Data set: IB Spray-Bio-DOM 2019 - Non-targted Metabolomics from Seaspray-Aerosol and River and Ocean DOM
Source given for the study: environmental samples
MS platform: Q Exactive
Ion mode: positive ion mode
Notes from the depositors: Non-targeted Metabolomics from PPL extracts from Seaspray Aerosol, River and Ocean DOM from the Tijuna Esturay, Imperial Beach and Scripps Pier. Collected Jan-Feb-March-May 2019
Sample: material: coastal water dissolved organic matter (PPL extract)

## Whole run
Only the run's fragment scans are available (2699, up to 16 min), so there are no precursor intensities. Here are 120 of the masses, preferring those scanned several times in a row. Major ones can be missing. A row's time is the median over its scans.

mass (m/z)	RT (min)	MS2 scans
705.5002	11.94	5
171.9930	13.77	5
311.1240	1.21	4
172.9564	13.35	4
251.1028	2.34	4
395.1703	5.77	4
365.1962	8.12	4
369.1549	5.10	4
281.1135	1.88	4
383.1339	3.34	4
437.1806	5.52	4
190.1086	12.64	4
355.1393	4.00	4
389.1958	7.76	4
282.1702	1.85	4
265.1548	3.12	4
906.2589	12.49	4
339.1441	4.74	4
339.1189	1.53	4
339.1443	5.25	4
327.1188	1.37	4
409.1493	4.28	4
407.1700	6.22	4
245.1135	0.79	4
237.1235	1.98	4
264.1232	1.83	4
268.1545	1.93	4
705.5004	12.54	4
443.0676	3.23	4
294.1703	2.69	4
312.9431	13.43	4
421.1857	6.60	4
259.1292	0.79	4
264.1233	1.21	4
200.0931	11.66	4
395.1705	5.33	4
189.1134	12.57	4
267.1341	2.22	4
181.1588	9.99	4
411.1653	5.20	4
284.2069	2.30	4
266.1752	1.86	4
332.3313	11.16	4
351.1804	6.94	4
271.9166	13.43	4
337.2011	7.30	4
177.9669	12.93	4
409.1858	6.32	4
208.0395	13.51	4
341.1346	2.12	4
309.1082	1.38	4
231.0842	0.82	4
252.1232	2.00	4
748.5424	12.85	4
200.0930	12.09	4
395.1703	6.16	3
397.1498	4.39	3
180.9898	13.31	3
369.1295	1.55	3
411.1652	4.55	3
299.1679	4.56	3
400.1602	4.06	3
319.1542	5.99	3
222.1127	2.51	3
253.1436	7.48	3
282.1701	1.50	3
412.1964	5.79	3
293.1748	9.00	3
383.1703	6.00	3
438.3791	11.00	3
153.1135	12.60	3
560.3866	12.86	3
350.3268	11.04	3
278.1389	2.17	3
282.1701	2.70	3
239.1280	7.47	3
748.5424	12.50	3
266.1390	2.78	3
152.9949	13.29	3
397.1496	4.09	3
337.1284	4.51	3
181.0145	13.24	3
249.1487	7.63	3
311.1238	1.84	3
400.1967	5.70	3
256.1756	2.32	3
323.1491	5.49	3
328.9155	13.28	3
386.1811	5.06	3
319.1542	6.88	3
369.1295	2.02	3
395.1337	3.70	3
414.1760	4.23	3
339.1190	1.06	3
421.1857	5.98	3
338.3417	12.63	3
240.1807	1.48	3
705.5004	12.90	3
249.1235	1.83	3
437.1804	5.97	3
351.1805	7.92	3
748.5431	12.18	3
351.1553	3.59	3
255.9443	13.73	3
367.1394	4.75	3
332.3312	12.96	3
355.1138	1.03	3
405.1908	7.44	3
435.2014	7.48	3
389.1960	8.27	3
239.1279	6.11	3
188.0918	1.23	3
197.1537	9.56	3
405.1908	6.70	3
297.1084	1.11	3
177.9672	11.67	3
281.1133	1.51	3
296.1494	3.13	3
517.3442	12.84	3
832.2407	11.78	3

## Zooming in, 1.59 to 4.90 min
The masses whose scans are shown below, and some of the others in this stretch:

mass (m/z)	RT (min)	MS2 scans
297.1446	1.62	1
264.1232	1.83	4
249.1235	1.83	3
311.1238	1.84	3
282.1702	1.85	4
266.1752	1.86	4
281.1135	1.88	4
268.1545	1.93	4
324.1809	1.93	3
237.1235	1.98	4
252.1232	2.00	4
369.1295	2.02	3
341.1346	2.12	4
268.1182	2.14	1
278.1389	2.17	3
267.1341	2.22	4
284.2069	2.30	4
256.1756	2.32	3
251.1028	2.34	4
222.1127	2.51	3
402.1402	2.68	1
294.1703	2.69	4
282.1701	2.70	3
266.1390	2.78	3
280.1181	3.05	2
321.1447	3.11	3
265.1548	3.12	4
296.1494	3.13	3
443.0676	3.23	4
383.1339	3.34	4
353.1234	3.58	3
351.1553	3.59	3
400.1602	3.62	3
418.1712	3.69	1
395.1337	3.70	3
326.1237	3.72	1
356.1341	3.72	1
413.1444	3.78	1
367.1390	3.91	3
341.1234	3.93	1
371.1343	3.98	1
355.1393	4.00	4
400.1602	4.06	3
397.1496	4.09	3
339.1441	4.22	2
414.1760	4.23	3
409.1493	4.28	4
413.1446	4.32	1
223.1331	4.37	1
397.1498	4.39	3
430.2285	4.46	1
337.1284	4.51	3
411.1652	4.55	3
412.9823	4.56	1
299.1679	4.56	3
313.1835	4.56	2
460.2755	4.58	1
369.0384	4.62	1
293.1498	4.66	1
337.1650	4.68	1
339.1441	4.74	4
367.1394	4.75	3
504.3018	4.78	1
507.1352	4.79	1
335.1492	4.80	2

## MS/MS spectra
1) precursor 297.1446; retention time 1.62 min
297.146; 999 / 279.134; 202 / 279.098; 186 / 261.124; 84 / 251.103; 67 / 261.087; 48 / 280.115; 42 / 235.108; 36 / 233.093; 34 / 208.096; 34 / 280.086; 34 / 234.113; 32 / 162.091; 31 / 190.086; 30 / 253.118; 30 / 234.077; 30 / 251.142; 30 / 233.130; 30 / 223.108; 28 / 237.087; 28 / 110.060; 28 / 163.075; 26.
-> Ion formula C14H21N2O5+; adduct and structure open. This ion alone may not settle the call. Estimated probability 0.90.
Peak assignments: 297.146 = C14H21N2O5+ precursor | 279.134 = C14H19N2O4+ | 261.124 = C14H17N2O3+ | 253.118 = C12H17N2O4+ | 251.103 = C12H15N2O4+ | 237.087 = C11H13N2O4+ | 235.108 = C12H15N2O3+ | 234.113 = C13H16NO3+ | 234.077 = C12H12NO4+ | 233.093 = C12H13N2O3+ | 223.108 = C11H15N2O3+ | 208.096 = C11H14NO3+ | 190.086 = C11H12NO2+ | 163.075 = C10H11O2+ | 162.091 = C10H12NO+ | 110.060 = C6H8NO+

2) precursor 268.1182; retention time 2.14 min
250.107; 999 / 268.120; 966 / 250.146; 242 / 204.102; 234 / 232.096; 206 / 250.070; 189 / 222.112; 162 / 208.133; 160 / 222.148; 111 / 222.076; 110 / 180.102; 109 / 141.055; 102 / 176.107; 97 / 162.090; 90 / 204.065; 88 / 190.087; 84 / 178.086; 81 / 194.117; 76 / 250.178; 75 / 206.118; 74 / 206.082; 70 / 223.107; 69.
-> Ion C13H18NO5+, likely [M+H]+ of C13H17NO5; structure open. Estimated probability 0.91.
Peak assignments: 268.120 = C13H18NO5+ precursor | 250.107 = C13H16NO4+ | 232.096 = C13H14NO3+ | 222.076 = C11H12NO4+ | 206.118 = C12H16NO2+ | 206.082 = C11H12NO3+ | 204.102 = C12H14NO2+ | 194.117 = C11H16NO2+ | 190.087 = C11H12NO2+ | 180.102 = C10H14NO2+ | 178.086 = C10H12NO2+ | 176.107 = C11H14NO+ | 141.055 = C7H9O3+

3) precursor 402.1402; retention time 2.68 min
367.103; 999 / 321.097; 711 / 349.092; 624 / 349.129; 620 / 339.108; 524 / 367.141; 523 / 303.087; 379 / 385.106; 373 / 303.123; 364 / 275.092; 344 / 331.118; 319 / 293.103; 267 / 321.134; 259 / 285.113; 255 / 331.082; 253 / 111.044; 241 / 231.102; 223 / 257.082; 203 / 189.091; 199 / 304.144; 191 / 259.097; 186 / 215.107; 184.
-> Ion C17H24NO10+, likely [M+NH4]+ of C17H20O10; structure open. Estimated probability 0.95.
Peak assignments: 367.103 = C17H19O9+ | 349.092 = C17H17O8+ | 339.108 = C16H19O8+ | 331.082 = C17H15O7+ | 321.097 = C16H17O7+ | 303.087 = C16H15O6+ | 293.103 = C15H17O6+ | 275.092 = C15H15O5+ | 259.097 = C15H15O4+ | 257.082 = C15H13O4+ | 231.102 = C14H15O3+ | 215.107 = C14H15O2+ | 189.091 = C12H13O2+ | 111.044 = C6H7O2+

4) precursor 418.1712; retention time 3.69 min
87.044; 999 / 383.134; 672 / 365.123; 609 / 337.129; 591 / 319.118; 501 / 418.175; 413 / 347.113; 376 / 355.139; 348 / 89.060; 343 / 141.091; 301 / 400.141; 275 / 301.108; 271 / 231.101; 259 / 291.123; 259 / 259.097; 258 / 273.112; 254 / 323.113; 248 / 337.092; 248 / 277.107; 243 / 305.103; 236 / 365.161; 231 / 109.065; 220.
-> Ion C18H28NO10+, likely [M+NH4]+ of C18H24O10; structure open. Estimated probability 0.89.
Peak assignments: 418.175 = C18H28NO10+ precursor | 383.134 = C18H23O9+ | 365.123 = C18H21O8+ | 355.139 = C17H23O8+ | 347.113 = C18H19O7+ | 337.129 = C17H21O7+ | 337.092 = C16H17O8+ | 323.113 = C16H19O7+ | 319.118 = C17H19O6+ | 305.103 = C16H17O6+ | 301.108 = C17H17O5+ | 291.123 = C16H19O5+ | 277.107 = C15H17O5+ | 273.112 = C16H17O4+ | 259.097 = C15H15O4+ | 141.091 = C8H13O2+ | 109.065 = C7H9O+ | 89.060 = C4H9O2+ | 87.044 = C4H7O2+

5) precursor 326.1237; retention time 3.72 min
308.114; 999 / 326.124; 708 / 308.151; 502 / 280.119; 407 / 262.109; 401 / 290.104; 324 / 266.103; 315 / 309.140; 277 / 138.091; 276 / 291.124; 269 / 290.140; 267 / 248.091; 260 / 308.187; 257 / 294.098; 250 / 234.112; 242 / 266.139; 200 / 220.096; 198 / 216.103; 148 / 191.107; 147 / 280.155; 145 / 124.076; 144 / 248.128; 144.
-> Ion formula C15H20NO7+; adduct and structure open. Estimated probability 1.00.
Peak assignments: 326.124 = C15H20NO7+ precursor | 308.114 = C15H18NO6+ | 294.098 = C14H16NO6+ | 280.119 = C14H18NO5+ | 266.103 = C13H16NO5+ | 248.128 = C14H18NO3+ | 248.091 = C13H14NO4+ | 234.112 = C13H16NO3+ | 220.096 = C12H14NO3+ | 191.107 = C12H15O2+ | 138.091 = C8H12NO+ | 124.076 = C7H10NO+

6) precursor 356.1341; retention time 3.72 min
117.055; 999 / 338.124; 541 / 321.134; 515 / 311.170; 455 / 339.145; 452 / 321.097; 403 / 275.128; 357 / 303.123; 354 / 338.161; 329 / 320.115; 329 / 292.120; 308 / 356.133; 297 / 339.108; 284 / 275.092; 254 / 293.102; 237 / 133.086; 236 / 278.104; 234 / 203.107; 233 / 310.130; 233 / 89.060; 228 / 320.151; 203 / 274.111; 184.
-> Ion formula C16H22NO8+; adduct and structure open. Estimated probability 0.98.
Peak assignments: 356.133 = C16H22NO8+ precursor | 339.108 = C16H19O8+ | 338.124 = C16H20NO7+ | 321.097 = C16H17O7+ | 310.130 = C15H20NO6+ | 293.102 = C15H17O6+ | 275.092 = C15H15O5+ | 203.107 = C13H15O2+ | 133.086 = C6H13O3+ | 117.055 = C5H9O3+ | 89.060 = C4H9O2+

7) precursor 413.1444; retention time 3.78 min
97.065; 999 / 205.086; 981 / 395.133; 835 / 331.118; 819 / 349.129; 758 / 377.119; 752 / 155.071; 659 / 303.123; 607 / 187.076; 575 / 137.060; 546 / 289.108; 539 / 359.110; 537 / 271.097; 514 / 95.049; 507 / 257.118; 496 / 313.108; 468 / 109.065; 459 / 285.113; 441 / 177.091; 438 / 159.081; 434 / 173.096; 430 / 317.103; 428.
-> Ion C19H25O10+, likely [M+H]+ of C19H24O10; structure open. Estimated probability 0.88.
Peak assignments: 395.133 = C19H23O9+ | 349.129 = C18H21O7+ | 331.118 = C18H19O6+ | 317.103 = C17H17O6+ | 313.108 = C18H17O5+ | 303.123 = C17H19O5+ | 289.108 = C16H17O5+ | 285.113 = C17H17O4+ | 271.097 = C16H15O4+ | 257.118 = C16H17O3+ | 205.086 = C12H13O3+ | 187.076 = C12H11O2+ | 177.091 = C11H13O2+ | 173.096 = C12H13O+ | 159.081 = C11H11O+ | 155.071 = C8H11O3+ | 137.060 = C8H9O2+ | 109.065 = C7H9O+ | 97.065 = C6H9O+ | 95.049 = C6H7O+

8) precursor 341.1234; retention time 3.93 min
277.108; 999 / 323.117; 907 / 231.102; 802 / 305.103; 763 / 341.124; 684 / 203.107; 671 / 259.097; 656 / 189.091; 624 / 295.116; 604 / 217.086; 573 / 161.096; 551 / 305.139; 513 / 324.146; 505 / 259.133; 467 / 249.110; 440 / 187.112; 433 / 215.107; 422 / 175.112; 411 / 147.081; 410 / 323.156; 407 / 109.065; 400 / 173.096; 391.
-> Ion C16H21O8+, likely [M+H]+ of C16H20O8; structure open. Estimated probability 0.95.
Peak assignments: 341.124 = C16H21O8+ precursor | 277.108 = C15H17O5+ | 259.097 = C15H15O4+ | 231.102 = C14H15O3+ | 217.086 = C13H13O3+ | 215.107 = C14H15O2+ | 203.107 = C13H15O2+ | 189.091 = C12H13O2+ | 187.112 = C13H15O+ | 175.112 = C12H15O+ | 173.096 = C12H13O+ | 161.096 = C11H13O+ | 147.081 = C10H11O+ | 109.065 = C7H9O+

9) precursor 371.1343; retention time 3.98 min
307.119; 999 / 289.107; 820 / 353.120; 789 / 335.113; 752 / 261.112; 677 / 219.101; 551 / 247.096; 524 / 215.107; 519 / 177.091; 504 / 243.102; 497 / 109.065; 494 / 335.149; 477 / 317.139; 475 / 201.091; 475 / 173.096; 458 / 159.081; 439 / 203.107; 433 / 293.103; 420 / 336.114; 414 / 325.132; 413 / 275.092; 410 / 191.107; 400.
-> Ion formula C17H23O9+; adduct and structure open. Estimated probability 1.00.
Peak assignments: 335.113 = C17H19O7+ | 307.119 = C16H19O6+ | 293.103 = C15H17O6+ | 289.107 = C16H17O5+ | 275.092 = C15H15O5+ | 261.112 = C15H17O4+ | 247.096 = C14H15O4+ | 243.102 = C15H15O3+ | 219.101 = C13H15O3+ | 215.107 = C14H15O2+ | 203.107 = C13H15O2+ | 201.091 = C13H13O2+ | 191.107 = C12H15O2+ | 177.091 = C11H13O2+ | 173.096 = C12H13O+ | 159.081 = C11H11O+ | 109.065 = C7H9O+

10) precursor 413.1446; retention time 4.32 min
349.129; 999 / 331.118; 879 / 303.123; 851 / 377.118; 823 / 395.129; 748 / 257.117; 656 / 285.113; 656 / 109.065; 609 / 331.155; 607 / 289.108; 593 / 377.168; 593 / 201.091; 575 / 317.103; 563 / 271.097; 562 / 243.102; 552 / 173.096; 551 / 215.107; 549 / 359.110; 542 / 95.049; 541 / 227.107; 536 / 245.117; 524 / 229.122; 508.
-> Ion C19H25O10+, likely [M+H]+ of C19H24O10; structure open. Estimated probability 0.95.
Peak assignments: 349.129 = C18H21O7+ | 331.118 = C18H19O6+ | 317.103 = C17H17O6+ | 303.123 = C17H19O5+ | 289.108 = C16H17O5+ | 285.113 = C17H17O4+ | 271.097 = C16H15O4+ | 257.117 = C16H17O3+ | 245.117 = C15H17O3+ | 243.102 = C15H15O3+ | 229.122 = C15H17O2+ | 227.107 = C15H15O2+ | 215.107 = C14H15O2+ | 201.091 = C13H13O2+ | 173.096 = C12H13O+ | 109.065 = C7H9O+ | 95.049 = C6H7O+

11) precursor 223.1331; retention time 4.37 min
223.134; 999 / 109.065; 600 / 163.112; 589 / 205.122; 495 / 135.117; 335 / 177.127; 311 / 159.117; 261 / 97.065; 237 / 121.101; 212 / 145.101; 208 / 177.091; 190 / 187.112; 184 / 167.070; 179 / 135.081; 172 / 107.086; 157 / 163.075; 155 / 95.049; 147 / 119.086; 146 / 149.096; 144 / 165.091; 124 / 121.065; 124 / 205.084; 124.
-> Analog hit: parthenolide | C=C1C(=O)OC2C1CCC(C)=CCCC1(C)OC21 | [M+H]+ | delta -26.0157 | -C2H2. So [M+H]+ of C13H18O3. The link is tentative.
Peak assignments: 223.134 = C13H19O3+ precursor | 205.122 = C13H17O2+ | 187.112 = C13H15O+ | 177.127 = C12H17O+ | 177.091 = C11H13O2+ | 165.091 = C10H13O2+ | 163.112 = C11H15O+ | 163.075 = C10H11O2+ | 159.117 = C12H15+ | 149.096 = C10H13O+ | 135.117 = C10H15+ | 135.081 = C9H11O+ | 121.101 = C9H13+ | 121.065 = C8H9O+ | 119.086 = C9H11+ | 109.065 = C7H9O+ | 107.086 = C8H11+ | 97.065 = C6H9O+ | 95.049 = C6H7O+

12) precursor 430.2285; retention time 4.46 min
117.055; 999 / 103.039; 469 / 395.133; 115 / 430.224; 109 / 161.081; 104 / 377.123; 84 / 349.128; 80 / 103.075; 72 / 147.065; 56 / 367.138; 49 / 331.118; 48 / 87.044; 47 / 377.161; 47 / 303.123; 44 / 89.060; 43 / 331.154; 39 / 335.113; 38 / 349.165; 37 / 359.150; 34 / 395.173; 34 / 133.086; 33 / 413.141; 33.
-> Ion C17H36NO11+, likely [M+NH4]+ of C17H32O11; structure open. Estimated probability 0.99.
Chance of each structure for C17H32O11 [M+NH4]+: 44% COC(=O)COCCOCCOCCOCCOCCOCCOCC(=O)O | 56% none of these
Peak assignments: 430.224 = C17H36NO11+ precursor | 161.081 = C7H13O4+ | 147.065 = C6H11O4+ | 117.055 = C5H9O3+ | 103.075 = C5H11O2+ | 103.039 = C4H7O3+ | 89.060 = C4H9O2+ | 87.044 = C4H7O2+

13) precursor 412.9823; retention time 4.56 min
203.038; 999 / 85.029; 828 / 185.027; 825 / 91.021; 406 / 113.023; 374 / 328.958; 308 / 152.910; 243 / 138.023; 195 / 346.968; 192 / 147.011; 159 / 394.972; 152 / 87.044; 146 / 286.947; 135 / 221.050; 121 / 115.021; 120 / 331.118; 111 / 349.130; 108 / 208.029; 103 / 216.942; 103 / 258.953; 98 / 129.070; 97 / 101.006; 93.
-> Reads as metal adduct ion. Estimated probability 0.55.

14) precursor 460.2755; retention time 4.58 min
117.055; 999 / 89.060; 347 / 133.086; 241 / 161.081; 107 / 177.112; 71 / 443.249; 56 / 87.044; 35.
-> Likely COC(=O)COCCOCCOCCOCCOCCOCCOCCOCCO (C19H38O11, [M+NH4]+). Estimated probability 0.74. Class: Carboxylic acids and derivatives.
Chance of each structure for C19H38O11 [M+NH4]+: 74% COC(=O)COCCOCCOCCOCCOCCOCCOCCOCCO | 5% O=C(O)CCOCCOCCOCCOCCOCCOCCOCCOCCO | 21% none of these
Peak assignments: 443.249 = C19H39O11+ | 177.112 = C8H17O4+ (piece *CCOCCOCCOCCO) | 161.081 = C7H13O4+ | 133.086 = C6H13O3+ (piece *CCOCCOCCO) | 117.055 = C5H9O3+ | 89.060 = C4H9O2+ (piece *CCOCCO)

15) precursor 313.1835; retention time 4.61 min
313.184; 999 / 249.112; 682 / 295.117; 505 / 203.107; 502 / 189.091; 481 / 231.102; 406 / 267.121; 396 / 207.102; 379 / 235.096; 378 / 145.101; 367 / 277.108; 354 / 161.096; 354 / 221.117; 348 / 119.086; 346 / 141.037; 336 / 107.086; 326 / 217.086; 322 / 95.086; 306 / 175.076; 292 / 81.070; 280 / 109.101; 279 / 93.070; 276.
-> Ion formula probably C17H29O3S+. This scan alone may not settle the call. Estimated probability 0.83.
Peak assignments: 313.184 = C17H29O3S+ precursor | 221.117 = C13H17O3+ | 207.102 = C12H15O3+ | 161.096 = C11H13O+ | 141.037 = C7H9OS+ | 119.086 = C9H11+ | 109.101 = C8H13+ | 107.086 = C8H11+ | 95.086 = C7H11+ | 93.070 = C7H9+ | 81.070 = C6H9+

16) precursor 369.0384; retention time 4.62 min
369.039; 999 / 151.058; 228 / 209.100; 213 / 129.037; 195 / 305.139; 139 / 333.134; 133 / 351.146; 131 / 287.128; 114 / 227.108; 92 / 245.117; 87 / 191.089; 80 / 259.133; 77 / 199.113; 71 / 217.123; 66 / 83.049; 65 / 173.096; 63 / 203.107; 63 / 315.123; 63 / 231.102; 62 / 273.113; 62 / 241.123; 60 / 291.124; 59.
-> By mass alone: 83.049 C5H7O+. Tentative formulas, best first: C16H18O4PS2+ 0.26.

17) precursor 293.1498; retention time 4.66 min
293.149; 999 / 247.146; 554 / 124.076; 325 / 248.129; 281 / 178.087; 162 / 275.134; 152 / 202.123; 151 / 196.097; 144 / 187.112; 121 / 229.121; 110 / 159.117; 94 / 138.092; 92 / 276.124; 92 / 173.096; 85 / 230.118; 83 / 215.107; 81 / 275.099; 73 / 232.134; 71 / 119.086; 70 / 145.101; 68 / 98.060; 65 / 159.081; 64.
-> Ion C15H21N2O4+, likely [M+H]+ of C15H20N2O4; structure open. Estimated probability 0.71.
Peak assignments: 293.149 = C15H21N2O4+ precursor | 276.124 = C15H18NO4+ | 248.129 = C14H18NO3+ | 232.134 = C14H18NO2+ | 230.118 = C14H16NO2+ | 215.107 = C14H15O2+ | 202.123 = C13H16NO+ | 196.097 = C10H14NO3+ | 187.112 = C13H15O+ | 178.087 = C10H12NO2+ | 173.096 = C12H13O+ | 159.117 = C12H15+ | 159.081 = C11H11O+ | 138.092 = C8H12NO+ | 124.076 = C7H10NO+ | 119.086 = C9H11+ | 98.060 = C5H8NO+

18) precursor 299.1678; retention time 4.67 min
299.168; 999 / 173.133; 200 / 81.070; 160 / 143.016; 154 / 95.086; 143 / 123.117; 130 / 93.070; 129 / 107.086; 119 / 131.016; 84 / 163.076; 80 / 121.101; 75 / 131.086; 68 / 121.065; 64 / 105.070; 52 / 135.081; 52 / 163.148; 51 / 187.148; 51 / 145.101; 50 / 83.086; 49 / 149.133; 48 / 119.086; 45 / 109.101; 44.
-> Ion formula probably C16H27O3S+. Estimated probability 0.75.
Peak assignments: 299.168 = C16H27O3S+ precursor | 187.148 = C14H19+ | 173.133 = C13H17+ | 163.148 = C12H19+ | 163.076 = C10H11O2+ | 149.133 = C11H17+ | 143.016 = C6H7O2S+ | 135.081 = C9H11O+ | 131.086 = C10H11+ | 131.016 = C5H7O2S+ | 123.117 = C9H15+ | 121.101 = C9H13+ | 121.065 = C8H9O+ | 119.086 = C9H11+ | 109.101 = C8H13+ | 107.086 = C8H11+ | 105.070 = C8H9+ | 95.086 = C7H11+ | 93.070 = C7H9+ | 83.086 = C6H11+ | 81.070 = C6H9+

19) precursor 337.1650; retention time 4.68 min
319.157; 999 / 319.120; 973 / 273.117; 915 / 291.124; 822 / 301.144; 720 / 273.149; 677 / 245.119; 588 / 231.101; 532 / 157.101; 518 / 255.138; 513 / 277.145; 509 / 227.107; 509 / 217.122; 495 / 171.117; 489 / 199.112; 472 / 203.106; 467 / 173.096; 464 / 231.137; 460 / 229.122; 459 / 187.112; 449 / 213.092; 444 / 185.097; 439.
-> Ion C18H25O6+, likely [M+H]+ of C18H24O6; structure open. Estimated probability 0.87.
Peak assignments: 301.144 = C18H21O4+ | 273.149 = C17H21O3+ | 255.138 = C17H19O2+ | 231.137 = C15H19O2+ | 231.101 = C14H15O3+ | 229.122 = C15H17O2+ | 227.107 = C15H15O2+ | 217.122 = C14H17O2+ | 203.106 = C13H15O2+ | 199.112 = C14H15O+ | 187.112 = C13H15O+ | 185.097 = C13H13O+ | 173.096 = C12H13O+ | 171.117 = C13H15+ | 157.101 = C12H13+

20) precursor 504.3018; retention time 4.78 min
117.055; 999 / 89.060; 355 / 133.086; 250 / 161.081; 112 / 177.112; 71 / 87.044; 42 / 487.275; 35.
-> Likely COC(=O)COCCOCCOCCOCCOCCOCCOCCOCCOCCO (C21H42O12, [M+NH4]+). Estimated probability 0.79. Class: Carboxylic acids and derivatives.
Chance of each structure for C21H42O12 [M+NH4]+: 79% COC(=O)COCCOCCOCCOCCOCCOCCOCCOCCOCCO | 21% none of these
Peak assignments: 177.112 = C8H17O4+ (piece *CCOCCOCCOCCO) | 161.081 = C7H13O4+ | 133.086 = C6H13O3+ (piece *CCOCCOCCO) | 117.055 = C5H9O3+ | 89.060 = C4H9O2+ (piece *CCOCCO) | 87.044 = C4H7O2+

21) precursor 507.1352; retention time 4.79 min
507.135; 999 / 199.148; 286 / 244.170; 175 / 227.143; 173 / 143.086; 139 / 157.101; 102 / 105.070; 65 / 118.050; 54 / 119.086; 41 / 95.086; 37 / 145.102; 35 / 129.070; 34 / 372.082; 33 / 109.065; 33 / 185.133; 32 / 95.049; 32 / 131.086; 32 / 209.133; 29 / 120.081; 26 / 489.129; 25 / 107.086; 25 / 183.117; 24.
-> By mass alone: 157.101 C12H13+, 143.086 C11H11+, 131.086 C10H11+, 129.070 C10H9+, 120.081 C8H10N+, 119.086 C9H11+, 118.050 C4H8NO3+, 109.065 C7H9O+, 107.086 C8H11+, 105.070 C8H9+, 95.086 C7H11+, 95.049 C6H7O+.

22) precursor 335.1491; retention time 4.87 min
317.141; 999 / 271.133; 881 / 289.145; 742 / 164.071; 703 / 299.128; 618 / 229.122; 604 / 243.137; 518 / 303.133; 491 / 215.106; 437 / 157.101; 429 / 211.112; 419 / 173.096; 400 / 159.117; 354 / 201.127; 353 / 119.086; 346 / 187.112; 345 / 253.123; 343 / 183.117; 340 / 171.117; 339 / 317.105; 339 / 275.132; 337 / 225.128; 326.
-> Losses from the precursor: 2 H2O to 299.128, CH2O2 to 289.145, CH2O2 + H2O to 271.133, C6H10O5 to 173.096. By mass alone: 171.117 C13H15+, 159.117 C12H15+, 157.101 C12H13+, 119.086 C9H11+.

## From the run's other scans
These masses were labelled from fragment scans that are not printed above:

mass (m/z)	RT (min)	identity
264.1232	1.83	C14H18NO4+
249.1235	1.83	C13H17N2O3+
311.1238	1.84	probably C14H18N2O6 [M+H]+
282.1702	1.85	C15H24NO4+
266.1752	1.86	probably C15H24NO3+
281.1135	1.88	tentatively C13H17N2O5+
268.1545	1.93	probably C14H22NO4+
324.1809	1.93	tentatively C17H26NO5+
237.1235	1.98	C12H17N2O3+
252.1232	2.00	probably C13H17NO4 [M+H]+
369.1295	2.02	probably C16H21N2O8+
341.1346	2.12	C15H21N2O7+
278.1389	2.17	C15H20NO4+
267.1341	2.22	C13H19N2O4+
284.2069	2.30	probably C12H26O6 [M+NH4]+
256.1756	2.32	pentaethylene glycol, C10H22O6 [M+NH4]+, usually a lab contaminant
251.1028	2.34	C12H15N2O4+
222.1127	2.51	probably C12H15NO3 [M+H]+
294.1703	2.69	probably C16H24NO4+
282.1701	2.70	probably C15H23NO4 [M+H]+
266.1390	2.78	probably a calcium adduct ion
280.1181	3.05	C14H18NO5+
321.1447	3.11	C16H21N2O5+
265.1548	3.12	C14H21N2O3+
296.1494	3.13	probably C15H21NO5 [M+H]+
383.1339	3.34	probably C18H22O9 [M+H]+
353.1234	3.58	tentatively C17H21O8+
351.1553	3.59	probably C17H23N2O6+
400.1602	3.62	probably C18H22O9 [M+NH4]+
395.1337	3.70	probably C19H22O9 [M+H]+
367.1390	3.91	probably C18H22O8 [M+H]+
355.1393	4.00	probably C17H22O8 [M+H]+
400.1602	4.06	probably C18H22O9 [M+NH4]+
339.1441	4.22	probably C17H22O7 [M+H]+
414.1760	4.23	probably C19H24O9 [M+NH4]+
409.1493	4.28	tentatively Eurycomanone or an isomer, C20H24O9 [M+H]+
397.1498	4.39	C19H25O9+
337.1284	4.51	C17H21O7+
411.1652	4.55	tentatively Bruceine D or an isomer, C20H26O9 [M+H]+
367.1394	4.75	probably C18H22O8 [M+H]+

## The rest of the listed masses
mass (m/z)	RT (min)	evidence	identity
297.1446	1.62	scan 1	probably C14H21N2O5+
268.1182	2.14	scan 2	probably C13H17NO5 [M+H]+
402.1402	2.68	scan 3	probably C17H20O10 [M+NH4]+
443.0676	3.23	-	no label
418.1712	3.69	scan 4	probably C18H24O10 [M+NH4]+
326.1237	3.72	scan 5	C15H20NO7+
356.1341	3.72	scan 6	C16H22NO8+
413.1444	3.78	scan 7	probably C19H24O10 [M+H]+
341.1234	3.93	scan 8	probably C16H20O8 [M+H]+
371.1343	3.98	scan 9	C17H23O9+
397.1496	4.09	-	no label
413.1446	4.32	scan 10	probably C19H24O10 [M+H]+
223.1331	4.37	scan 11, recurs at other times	probably C13H18O3 [M+H]+ (perhaps background, or a peak's tail)
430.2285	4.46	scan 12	probably C17H32O11 [M+NH4]+
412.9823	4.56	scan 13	probably a metal adduct ion
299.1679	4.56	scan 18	tentatively C16H27O3S+
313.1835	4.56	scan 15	tentatively C17H29O3S+
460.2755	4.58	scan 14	likely COC(=O)COCCOCCOCCOCCOCCOCCOCCOCCO, C19H38O11 [M+NH4]+, usually a lab contaminant
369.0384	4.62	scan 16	no label
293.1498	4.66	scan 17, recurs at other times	probably C15H20N2O4 [M+H]+ (perhaps background, or a peak's tail)
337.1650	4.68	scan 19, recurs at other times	probably C18H24O6 [M+H]+ (perhaps background, or a peak's tail)
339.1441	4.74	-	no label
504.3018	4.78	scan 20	likely COC(=O)COCCOCCOCCOCCOCCOCCOCCOCCOCCO, C21H42O12 [M+NH4]+, usually a lab contaminant
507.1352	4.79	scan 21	no label
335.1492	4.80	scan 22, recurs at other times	no label (perhaps background, or a peak's tail)